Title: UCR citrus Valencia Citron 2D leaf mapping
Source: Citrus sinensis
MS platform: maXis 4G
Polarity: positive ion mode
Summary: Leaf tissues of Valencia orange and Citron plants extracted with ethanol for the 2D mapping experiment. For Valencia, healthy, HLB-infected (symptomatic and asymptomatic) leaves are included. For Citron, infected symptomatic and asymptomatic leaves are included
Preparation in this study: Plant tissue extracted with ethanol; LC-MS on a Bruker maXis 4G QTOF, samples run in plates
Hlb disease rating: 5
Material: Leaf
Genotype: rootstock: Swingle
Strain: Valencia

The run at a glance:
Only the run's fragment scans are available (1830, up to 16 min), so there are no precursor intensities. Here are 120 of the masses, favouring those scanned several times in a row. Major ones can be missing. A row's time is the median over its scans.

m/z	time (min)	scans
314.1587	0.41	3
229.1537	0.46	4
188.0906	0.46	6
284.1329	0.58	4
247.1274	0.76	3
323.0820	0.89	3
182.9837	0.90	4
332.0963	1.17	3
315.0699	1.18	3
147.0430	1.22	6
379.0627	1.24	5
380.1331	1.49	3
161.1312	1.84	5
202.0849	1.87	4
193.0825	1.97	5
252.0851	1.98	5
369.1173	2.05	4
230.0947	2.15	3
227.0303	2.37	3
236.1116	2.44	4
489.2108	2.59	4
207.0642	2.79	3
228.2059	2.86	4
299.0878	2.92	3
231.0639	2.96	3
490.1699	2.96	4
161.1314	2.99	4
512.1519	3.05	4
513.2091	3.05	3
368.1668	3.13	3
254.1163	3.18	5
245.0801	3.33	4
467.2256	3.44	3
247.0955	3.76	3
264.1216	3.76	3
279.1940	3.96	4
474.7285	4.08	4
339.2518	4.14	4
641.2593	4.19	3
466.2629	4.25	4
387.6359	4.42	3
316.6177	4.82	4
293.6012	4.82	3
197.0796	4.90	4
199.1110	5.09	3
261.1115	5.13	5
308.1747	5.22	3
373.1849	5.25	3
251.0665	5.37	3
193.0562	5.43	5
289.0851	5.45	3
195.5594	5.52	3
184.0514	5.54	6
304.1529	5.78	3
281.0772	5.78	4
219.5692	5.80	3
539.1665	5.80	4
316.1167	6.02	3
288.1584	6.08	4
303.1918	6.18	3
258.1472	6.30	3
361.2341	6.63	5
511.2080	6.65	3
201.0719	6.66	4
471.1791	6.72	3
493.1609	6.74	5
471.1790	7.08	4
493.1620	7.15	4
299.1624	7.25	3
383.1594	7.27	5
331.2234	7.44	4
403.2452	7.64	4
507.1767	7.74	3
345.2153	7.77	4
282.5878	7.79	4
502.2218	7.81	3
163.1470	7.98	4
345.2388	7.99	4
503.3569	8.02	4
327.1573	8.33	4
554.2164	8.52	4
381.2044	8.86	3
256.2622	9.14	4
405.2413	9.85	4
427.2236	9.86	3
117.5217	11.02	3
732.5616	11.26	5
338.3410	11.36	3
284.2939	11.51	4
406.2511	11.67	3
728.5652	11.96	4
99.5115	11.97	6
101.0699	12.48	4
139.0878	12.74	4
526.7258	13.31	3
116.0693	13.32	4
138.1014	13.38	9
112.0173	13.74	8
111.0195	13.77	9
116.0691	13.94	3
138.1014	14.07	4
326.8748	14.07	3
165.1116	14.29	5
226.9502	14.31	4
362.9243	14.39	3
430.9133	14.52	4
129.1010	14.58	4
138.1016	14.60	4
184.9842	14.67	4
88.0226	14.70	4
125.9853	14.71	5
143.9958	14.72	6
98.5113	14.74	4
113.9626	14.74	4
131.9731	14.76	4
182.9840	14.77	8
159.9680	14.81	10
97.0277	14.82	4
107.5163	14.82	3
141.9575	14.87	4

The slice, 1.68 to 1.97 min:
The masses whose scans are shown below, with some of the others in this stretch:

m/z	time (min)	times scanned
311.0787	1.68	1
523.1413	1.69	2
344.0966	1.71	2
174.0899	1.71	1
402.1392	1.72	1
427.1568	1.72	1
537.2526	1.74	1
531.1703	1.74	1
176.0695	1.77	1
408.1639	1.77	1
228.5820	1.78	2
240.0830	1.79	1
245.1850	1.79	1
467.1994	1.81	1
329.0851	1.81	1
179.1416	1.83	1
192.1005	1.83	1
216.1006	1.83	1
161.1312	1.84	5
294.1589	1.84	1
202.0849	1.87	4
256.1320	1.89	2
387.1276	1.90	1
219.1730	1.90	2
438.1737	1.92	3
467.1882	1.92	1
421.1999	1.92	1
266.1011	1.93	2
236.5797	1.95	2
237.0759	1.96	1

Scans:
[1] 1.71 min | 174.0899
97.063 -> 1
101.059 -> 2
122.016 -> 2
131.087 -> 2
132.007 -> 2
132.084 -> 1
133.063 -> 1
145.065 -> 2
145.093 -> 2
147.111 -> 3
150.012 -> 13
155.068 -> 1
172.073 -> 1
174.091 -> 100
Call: Best ion formula, uncertain: C11H12NO+. A better scan would help confirm this.

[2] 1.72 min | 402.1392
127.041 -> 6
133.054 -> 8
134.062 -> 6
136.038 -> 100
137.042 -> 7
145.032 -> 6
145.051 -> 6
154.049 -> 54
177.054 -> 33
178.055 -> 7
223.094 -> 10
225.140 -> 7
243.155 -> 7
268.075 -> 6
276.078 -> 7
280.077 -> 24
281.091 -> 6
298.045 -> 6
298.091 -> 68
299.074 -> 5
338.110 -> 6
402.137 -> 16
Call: Ion C17H24NO10+, likely [M+H]+ of C17H23NO10; structure open. A better scan would help confirm this. Confidence 0.73.
Assigned peaks:
- 136.038 C7H6NO2+
- 154.049 C7H8NO3+
- 177.054 C10H9O3+
- 223.094 C12H15O4+
- 298.091 C13H16NO7+
- 299.074 C13H15O8+
- 402.137 precursor
Chance of each structure for C17H23NO10 [M+H]+:
- CC(C)(OC1OC(COC(=O)c2cc(N)ccc2O)C(O)C(O)C1O)C(=O)O (in silico), p=0.12
- other, p=0.88

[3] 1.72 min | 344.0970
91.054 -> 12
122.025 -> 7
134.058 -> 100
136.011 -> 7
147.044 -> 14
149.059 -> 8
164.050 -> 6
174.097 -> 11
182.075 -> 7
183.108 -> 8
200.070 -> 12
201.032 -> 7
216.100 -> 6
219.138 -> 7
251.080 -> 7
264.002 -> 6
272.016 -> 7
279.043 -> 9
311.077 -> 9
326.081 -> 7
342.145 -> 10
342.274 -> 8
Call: Fragments with one fitting formula: 91.054 C7H7+.

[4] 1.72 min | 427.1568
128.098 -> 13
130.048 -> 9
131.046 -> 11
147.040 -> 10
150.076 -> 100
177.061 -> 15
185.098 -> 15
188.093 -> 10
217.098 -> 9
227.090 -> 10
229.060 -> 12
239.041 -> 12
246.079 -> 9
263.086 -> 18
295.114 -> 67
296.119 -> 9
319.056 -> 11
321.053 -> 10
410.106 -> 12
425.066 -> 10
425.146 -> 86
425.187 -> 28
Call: Best ion formula, uncertain: C20H27O10+. A better scan would help confirm this.

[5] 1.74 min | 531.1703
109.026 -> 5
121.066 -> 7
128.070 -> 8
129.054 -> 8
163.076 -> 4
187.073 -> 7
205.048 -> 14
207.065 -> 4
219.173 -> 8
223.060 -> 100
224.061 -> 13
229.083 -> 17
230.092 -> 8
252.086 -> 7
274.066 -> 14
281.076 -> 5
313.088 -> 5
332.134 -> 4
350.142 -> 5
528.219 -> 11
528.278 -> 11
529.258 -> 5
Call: Best ion formula, uncertain: C23H31O14+. Another ion of the same compound would help confirm this. Confidence 0.58.
Assigned peaks:
- 129.054 C6H9O3+
- 187.073 C12H11O2+
- 205.048 C11H9O4+
- 219.173 C15H23O+
- 223.060 C11H11O5+
- 229.083 C14H13O3+
- 313.088 C14H17O8+

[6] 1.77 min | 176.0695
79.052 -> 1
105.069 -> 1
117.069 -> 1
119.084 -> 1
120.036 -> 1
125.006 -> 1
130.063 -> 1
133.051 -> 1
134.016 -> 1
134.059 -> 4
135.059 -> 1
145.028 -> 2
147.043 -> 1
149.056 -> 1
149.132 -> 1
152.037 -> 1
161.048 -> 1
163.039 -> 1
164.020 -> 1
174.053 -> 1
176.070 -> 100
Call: Ion C10H10NO2+, likely [M+H]+ of C10H9NO2; structure open. Confidence 0.89.
Assigned peaks:
- 79.052 C6H7+ (C4H3NO2 lost)
- 105.069 C8H9+ (C2HNO2 lost)
- 117.069 C9H9+ (CHNO2 lost)
- 134.059 C8H8NO+ (C2H2O lost)
- 145.028 C9H5O2+ (CH5N lost)
- 147.043 C9H7O2+ (CH3N lost)
- 176.070 precursor
Chance of each structure for C10H9NO2 [M+H]+:
- N-Acetyl-3-hydroxyindole, CC(=O)n1cc(O)c2ccccc21, p=0.12
- 4-Hydroxy-1-methyl-2-quinolone, Cn1c(=O)cc(O)c2ccccc21, p=0.05
- Indoxyl acetate, CC(=O)Oc1c[nH]c2ccccc12, p=0.05
- other, p=0.78

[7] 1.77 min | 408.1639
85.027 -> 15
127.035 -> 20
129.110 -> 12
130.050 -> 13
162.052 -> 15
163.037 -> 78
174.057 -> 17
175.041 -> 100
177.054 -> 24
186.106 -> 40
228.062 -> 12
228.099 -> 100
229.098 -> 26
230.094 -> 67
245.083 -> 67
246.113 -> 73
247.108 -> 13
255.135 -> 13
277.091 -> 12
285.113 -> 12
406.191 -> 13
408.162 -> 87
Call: Ion C20H26NO8+, likely [M+H]+ of C20H25NO8; structure open. A better scan would help confirm this. Confidence 0.70.
Assigned peaks:
- 85.027 C4H5O2+
- 130.050 C5H8NO3+
- 163.037 C9H7O3+
- 177.054 C10H9O3+
- 228.062 C13H10NO3+
- 228.099 C14H14NO2+
- 229.098 C18H13+
- 230.094 C17H12N+
- 246.113 C14H16NO3+
- 247.108 C18H15O+
- 255.135 C17H19O2+
- 277.091 C11H17O8+
- 408.162 precursor

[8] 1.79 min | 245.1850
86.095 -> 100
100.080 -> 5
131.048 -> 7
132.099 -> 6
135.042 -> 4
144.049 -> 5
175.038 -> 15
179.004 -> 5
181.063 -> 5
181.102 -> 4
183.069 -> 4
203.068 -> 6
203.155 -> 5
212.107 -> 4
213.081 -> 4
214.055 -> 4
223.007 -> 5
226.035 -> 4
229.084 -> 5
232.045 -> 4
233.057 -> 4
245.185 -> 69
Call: Ion C12H25N2O3+, likely [M+H]+ of C12H24N2O3; structure open. Confidence 0.86.
Assigned peaks:
- 86.095 C5H12N+
- 131.048 C9H7O+
- 245.185 precursor
Chance of each structure for C12H24N2O3 [M+H]+:
- Leucylleucine, CC(C)CC(N)C(=O)NC(CC(C)C)C(=O)O, p=0.10
- H-Leu-Ile-OH, CCC(C)C(NC(=O)C(N)CC(C)C)C(=O)O, p=0.07
- other, p=0.83

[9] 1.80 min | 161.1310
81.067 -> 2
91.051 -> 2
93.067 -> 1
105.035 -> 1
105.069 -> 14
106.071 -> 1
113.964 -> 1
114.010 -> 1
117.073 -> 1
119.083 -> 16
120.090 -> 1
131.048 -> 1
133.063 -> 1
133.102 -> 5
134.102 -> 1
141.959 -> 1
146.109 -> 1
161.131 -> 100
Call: The ion is C12H17+. A better scan would help confirm this.

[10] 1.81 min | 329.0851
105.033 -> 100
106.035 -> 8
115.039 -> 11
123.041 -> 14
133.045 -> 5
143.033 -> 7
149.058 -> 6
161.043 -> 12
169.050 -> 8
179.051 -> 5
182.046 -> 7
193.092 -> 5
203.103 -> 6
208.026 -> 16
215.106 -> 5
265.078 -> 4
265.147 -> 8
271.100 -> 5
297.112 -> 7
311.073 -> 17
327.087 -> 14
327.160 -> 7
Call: Best ion formula, uncertain: C14H17O9+. Confidence 0.80.
Assigned peaks:
- 105.033 C7H5O+
- 115.039 C5H7O3+
- 143.033 C6H7O4+
- 149.058 C9H9O2+
- 161.043 C6H9O5+
- 169.050 C8H9O4+
- 311.073 C14H15O8+ (H2O lost)

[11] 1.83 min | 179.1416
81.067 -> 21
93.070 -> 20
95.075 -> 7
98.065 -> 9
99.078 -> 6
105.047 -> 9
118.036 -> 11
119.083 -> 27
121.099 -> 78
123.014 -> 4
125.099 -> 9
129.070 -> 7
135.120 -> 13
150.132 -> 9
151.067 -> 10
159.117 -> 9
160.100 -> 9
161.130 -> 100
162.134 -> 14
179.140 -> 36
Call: Ion C12H19O+, likely [M+H]+ of C12H18O; structure open. Confidence 0.90.
Assigned peaks:
- 93.070 C7H9+ (C5H10O lost)
- 99.078 C6H11O+ (C6H8 lost)
- 119.083 C9H11+ (C3H8O lost)
- 121.099 C9H13+ (C3H6O lost)
- 161.130 C12H17+ (H2O lost)
- 179.140 precursor
Chance of each structure for C12H18O [M+H]+:
- Bicyclo[4.3.0]nonan-2-one, 8-isopropylidene-, CC(C)=C1CC2CCCC(=O)C2C1, p=0.12
- 4,8a-dimethyl-2,3,4,4a,5,8-hexahydronaphthalen-1-one, CC1CCC(=O)C2(C)CC=CCC12, p=0.09
- 4-(4,6-dimethylcyclohex-3-en-1-yl)but-3-en-2-one, CC(=O)C=CC1CC=C(C)CC1C, p=0.07
- 3,5,5-trimethyl-4-propan-2-ylidenecyclohex-2-en-1-one, CC1=CC(=O)CC(C)(C)C1=C(C)C, p=0.04
- other, p=0.68

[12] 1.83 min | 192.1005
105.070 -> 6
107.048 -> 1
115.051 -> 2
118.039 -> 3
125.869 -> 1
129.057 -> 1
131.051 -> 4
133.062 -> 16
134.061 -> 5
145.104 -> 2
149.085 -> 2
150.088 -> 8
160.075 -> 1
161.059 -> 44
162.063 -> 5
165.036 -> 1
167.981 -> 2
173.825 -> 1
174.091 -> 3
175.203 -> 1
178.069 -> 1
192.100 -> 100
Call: The ion is C11H14NO2+. Confidence 0.99.
Assigned peaks:
- 105.070 C8H9+ (C3H5NO2 lost)
- 133.062 C9H9O+ (C2H5NO lost)
- 161.059 C10H9O2+ (CH5N lost)
- 174.091 C11H12NO+ (H2O lost)
- 192.100 precursor

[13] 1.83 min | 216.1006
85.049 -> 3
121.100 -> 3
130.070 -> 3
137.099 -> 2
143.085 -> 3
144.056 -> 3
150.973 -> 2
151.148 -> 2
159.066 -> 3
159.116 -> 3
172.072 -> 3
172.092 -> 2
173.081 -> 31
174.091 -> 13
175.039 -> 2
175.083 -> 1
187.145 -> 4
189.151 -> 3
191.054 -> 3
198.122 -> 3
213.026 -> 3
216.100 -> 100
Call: Ion C13H14NO2+, likely [M+H]+ of C13H13NO2; structure open. Confidence 0.77.
Assigned peaks:
- 143.085 C11H11+ (C2H3NO2 lost)
- 174.091 C11H12NO+ (C2H2O lost)
- 216.100 precursor

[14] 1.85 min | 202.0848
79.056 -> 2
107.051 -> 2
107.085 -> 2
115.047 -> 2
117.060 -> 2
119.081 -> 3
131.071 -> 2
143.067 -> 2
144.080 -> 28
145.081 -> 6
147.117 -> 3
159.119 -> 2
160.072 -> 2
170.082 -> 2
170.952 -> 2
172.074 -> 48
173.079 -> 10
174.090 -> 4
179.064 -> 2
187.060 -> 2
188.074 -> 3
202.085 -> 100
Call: Ion C12H12NO2+, likely [M+H]+ of C12H11NO2; structure open. A better scan would help confirm this. Confidence 0.76.
Assigned peaks:
- 144.080 C10H10N+ (C2H2O2 lost)
- 172.074 C11H10NO+ (CH2O lost)
- 174.090 C11H12NO+ (CO lost)
- 202.085 precursor

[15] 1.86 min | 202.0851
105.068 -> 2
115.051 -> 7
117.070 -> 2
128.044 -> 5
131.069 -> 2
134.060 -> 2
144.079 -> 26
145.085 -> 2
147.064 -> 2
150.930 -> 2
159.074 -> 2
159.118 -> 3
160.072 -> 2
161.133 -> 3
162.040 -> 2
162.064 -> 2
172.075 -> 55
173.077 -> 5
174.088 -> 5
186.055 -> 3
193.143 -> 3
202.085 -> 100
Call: Ion C12H12NO2+, likely [M+H]+ of C12H11NO2; structure open. A better scan would help confirm this. Confidence 0.76.
Assigned peaks:
- 117.070 C9H9+ (C3H3NO2 lost)
- 144.079 C10H10N+ (C2H2O2 lost)
- 172.075 C11H10NO+ (CH2O lost)
- 186.055 C11H8NO2+ (CH4 lost)
- 202.085 precursor

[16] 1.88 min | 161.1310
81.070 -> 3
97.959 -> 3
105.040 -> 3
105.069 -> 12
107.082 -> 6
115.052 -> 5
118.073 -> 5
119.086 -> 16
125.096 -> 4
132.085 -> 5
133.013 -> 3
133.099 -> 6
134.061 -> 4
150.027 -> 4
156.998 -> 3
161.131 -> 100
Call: Appears at about the same time as scan 11, and together they fit one molecule, C12H18O, as [M+H]+ there and [M+H-H2O]+ here. The ion is then C12H17+.

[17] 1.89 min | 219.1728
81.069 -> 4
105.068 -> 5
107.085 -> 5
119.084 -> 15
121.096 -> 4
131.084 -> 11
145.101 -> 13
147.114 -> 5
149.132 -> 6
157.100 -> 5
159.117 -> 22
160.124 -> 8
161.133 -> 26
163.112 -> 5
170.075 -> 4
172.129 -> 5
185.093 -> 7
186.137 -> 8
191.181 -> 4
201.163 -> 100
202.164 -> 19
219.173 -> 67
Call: The ion is C15H23O+. Confidence 1.00.
Assigned peaks:
- 81.069 C6H9+
- 105.068 C8H9+
- 107.085 C8H11+
- 119.084 C9H11+
- 131.084 C10H11+ (C5H12O lost)
- 145.101 C11H13+ (C4H10O lost)
- 149.132 C11H17+ (C4H6O lost)
- 157.100 C12H13+
- 159.117 C12H15+ (C3H8O lost)
- 201.163 C15H21+ (H2O lost)
- 219.173 precursor

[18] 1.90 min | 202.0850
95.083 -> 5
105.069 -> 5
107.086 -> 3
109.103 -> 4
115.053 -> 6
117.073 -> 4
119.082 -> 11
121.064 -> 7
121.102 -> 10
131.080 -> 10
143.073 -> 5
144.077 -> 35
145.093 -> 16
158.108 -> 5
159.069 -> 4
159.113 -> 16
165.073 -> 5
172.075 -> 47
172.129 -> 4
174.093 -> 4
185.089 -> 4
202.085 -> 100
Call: Best ion formula, uncertain: C12H12NO2+.

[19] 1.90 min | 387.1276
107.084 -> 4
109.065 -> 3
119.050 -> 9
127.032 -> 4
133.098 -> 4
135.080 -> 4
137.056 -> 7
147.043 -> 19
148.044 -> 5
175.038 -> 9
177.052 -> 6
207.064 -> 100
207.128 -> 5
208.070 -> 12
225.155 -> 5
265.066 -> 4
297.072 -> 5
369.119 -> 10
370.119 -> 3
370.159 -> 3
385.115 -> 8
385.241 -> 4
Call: Ion C17H23O10+, likely [M+H]+ of C17H22O10; structure open. Confidence 0.82.
Assigned peaks:
- 107.084 C8H11+
- 147.043 C9H7O2+
- 175.038 C10H7O3+
- 177.052 C10H9O3+
- 207.064 C11H11O4+
- 297.072 C17H13O5+

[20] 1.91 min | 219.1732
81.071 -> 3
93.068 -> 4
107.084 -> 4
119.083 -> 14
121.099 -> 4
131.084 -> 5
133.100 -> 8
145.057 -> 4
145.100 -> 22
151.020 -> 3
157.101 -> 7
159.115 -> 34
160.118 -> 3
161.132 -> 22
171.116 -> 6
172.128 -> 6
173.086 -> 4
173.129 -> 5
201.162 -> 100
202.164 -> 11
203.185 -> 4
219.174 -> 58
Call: The ion is C15H23O+. Confidence 1.00.
Assigned peaks:
- 93.068 C7H9+
- 131.084 C10H11+ (C5H12O lost)
- 133.100 C10H13+ (C5H10O lost)
- 145.100 C11H13+ (C4H10O lost)
- 157.101 C12H13+
- 159.115 C12H15+ (C3H8O lost)
- 161.132 C12H17+ (C3H6O lost)
- 171.116 C13H15+
- 201.162 C15H21+ (H2O lost)
- 219.174 precursor

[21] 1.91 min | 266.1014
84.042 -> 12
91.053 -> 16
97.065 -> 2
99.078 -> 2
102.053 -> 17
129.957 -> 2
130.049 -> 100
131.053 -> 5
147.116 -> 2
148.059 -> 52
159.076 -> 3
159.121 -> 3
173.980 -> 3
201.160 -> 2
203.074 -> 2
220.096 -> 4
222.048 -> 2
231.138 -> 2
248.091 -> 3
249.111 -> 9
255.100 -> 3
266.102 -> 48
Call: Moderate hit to N-Phenylacetylglutamic acid, O=C(O)CCC(NC(=O)Cc1ccccc1)C(=O)O; C13H15NO5 as [M+H]+. The formula is firmer than the structure.
Assigned peaks:
- 91.053 C7H7+
- 102.053 C4H8NO2+
- 130.049 C5H8NO3+
- 148.059 C5H10NO4+
- 220.096 C12H14NO3+ (CH2O2 lost)
- 266.102 precursor

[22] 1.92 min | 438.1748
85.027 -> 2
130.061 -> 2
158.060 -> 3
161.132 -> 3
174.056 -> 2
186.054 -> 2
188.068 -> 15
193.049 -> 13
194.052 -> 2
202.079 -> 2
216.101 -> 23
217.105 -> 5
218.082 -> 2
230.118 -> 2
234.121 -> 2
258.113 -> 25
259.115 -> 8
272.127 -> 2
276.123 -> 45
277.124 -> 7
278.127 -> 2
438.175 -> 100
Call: Ion C21H28NO9+, likely [M+H]+ of C21H27NO9; structure open. Confidence 0.95.
Assigned peaks:
- 85.027 C4H5O2+
- 161.132 C12H17+
- 188.068 C11H10NO2+
- 193.049 C10H9O4+
- 216.101 C13H14NO2+
- 230.118 C14H16NO2+
- 272.127 C16H18NO3+
- 276.123 C15H18NO4+
- 438.175 precursor

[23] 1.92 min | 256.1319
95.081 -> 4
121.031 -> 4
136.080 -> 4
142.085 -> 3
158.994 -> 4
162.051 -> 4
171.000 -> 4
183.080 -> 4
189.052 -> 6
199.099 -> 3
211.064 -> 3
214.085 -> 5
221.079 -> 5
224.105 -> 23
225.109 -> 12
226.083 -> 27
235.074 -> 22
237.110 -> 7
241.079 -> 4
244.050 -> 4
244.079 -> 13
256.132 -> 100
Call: Best ion formula, uncertain: C16H18NO2+.

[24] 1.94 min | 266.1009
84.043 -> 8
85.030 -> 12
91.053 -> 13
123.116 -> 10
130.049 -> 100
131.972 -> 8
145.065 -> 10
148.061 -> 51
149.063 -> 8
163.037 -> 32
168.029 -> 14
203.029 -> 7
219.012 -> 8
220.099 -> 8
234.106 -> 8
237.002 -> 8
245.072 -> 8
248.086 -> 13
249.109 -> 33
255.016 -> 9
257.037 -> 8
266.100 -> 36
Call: Ion C13H16NO5+, likely [M+H]+ of C13H15NO5; structure open. Confidence 0.84.
Assigned peaks:
- 84.043 C4H6NO+
- 91.053 C7H7+
- 130.049 C5H8NO3+
- 145.065 C10H9O+
- 148.061 C5H10NO4+
- 163.037 C9H7O3+
- 168.029 C7H6NO4+ (C6H10O lost)
- 266.100 precursor
Chance of each structure for C13H15NO5 [M+H]+:
- N-Phenylacetylglutamic acid, O=C(O)CCC(NC(=O)Cc1ccccc1)C(=O)O, p=0.31
- other, p=0.69

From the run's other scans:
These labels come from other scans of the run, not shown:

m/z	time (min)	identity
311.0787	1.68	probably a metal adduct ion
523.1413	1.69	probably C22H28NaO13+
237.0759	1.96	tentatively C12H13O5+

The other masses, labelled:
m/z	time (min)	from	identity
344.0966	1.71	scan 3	not assigned
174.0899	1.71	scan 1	tentatively C11H12NO+
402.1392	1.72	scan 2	probably C17H23NO10 [M+H]+
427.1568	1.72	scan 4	tentatively C20H27O10+
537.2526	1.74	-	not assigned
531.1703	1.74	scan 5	tentatively C23H31O14+
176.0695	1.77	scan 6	probably C10H9NO2 [M+H]+
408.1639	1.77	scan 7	probably C20H25NO8 [M+H]+
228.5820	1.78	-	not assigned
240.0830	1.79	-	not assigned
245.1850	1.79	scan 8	probably C12H24N2O3 [M+H]+
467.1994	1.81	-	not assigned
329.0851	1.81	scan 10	tentatively C14H17O9+
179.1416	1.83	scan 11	probably C12H18O [M+H]+
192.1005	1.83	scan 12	C11H14NO2+
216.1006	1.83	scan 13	probably C13H13NO2 [M+H]+
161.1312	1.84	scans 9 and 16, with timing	probably [M+H-H2O]+ of the molecule that gives 179.1416 (C12H18O)
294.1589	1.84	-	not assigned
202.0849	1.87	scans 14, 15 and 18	probably C12H11NO2 [M+H]+
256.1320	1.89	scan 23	tentatively C16H18NO2+
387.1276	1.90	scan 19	probably C17H22O10 [M+H]+
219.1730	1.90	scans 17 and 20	C15H23O+
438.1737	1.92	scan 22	probably C21H27NO9 [M+H]+
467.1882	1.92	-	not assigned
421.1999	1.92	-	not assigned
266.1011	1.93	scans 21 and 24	tentatively N-Phenylacetylglutamic acid or an isomer, C13H15NO5 [M+H]+
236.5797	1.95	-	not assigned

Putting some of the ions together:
- At 1.83 min, 2 masses probably come from one molecule, C12H18O: 179.1416 [M+H]+ and 161.1312 [M+H-H2O]+.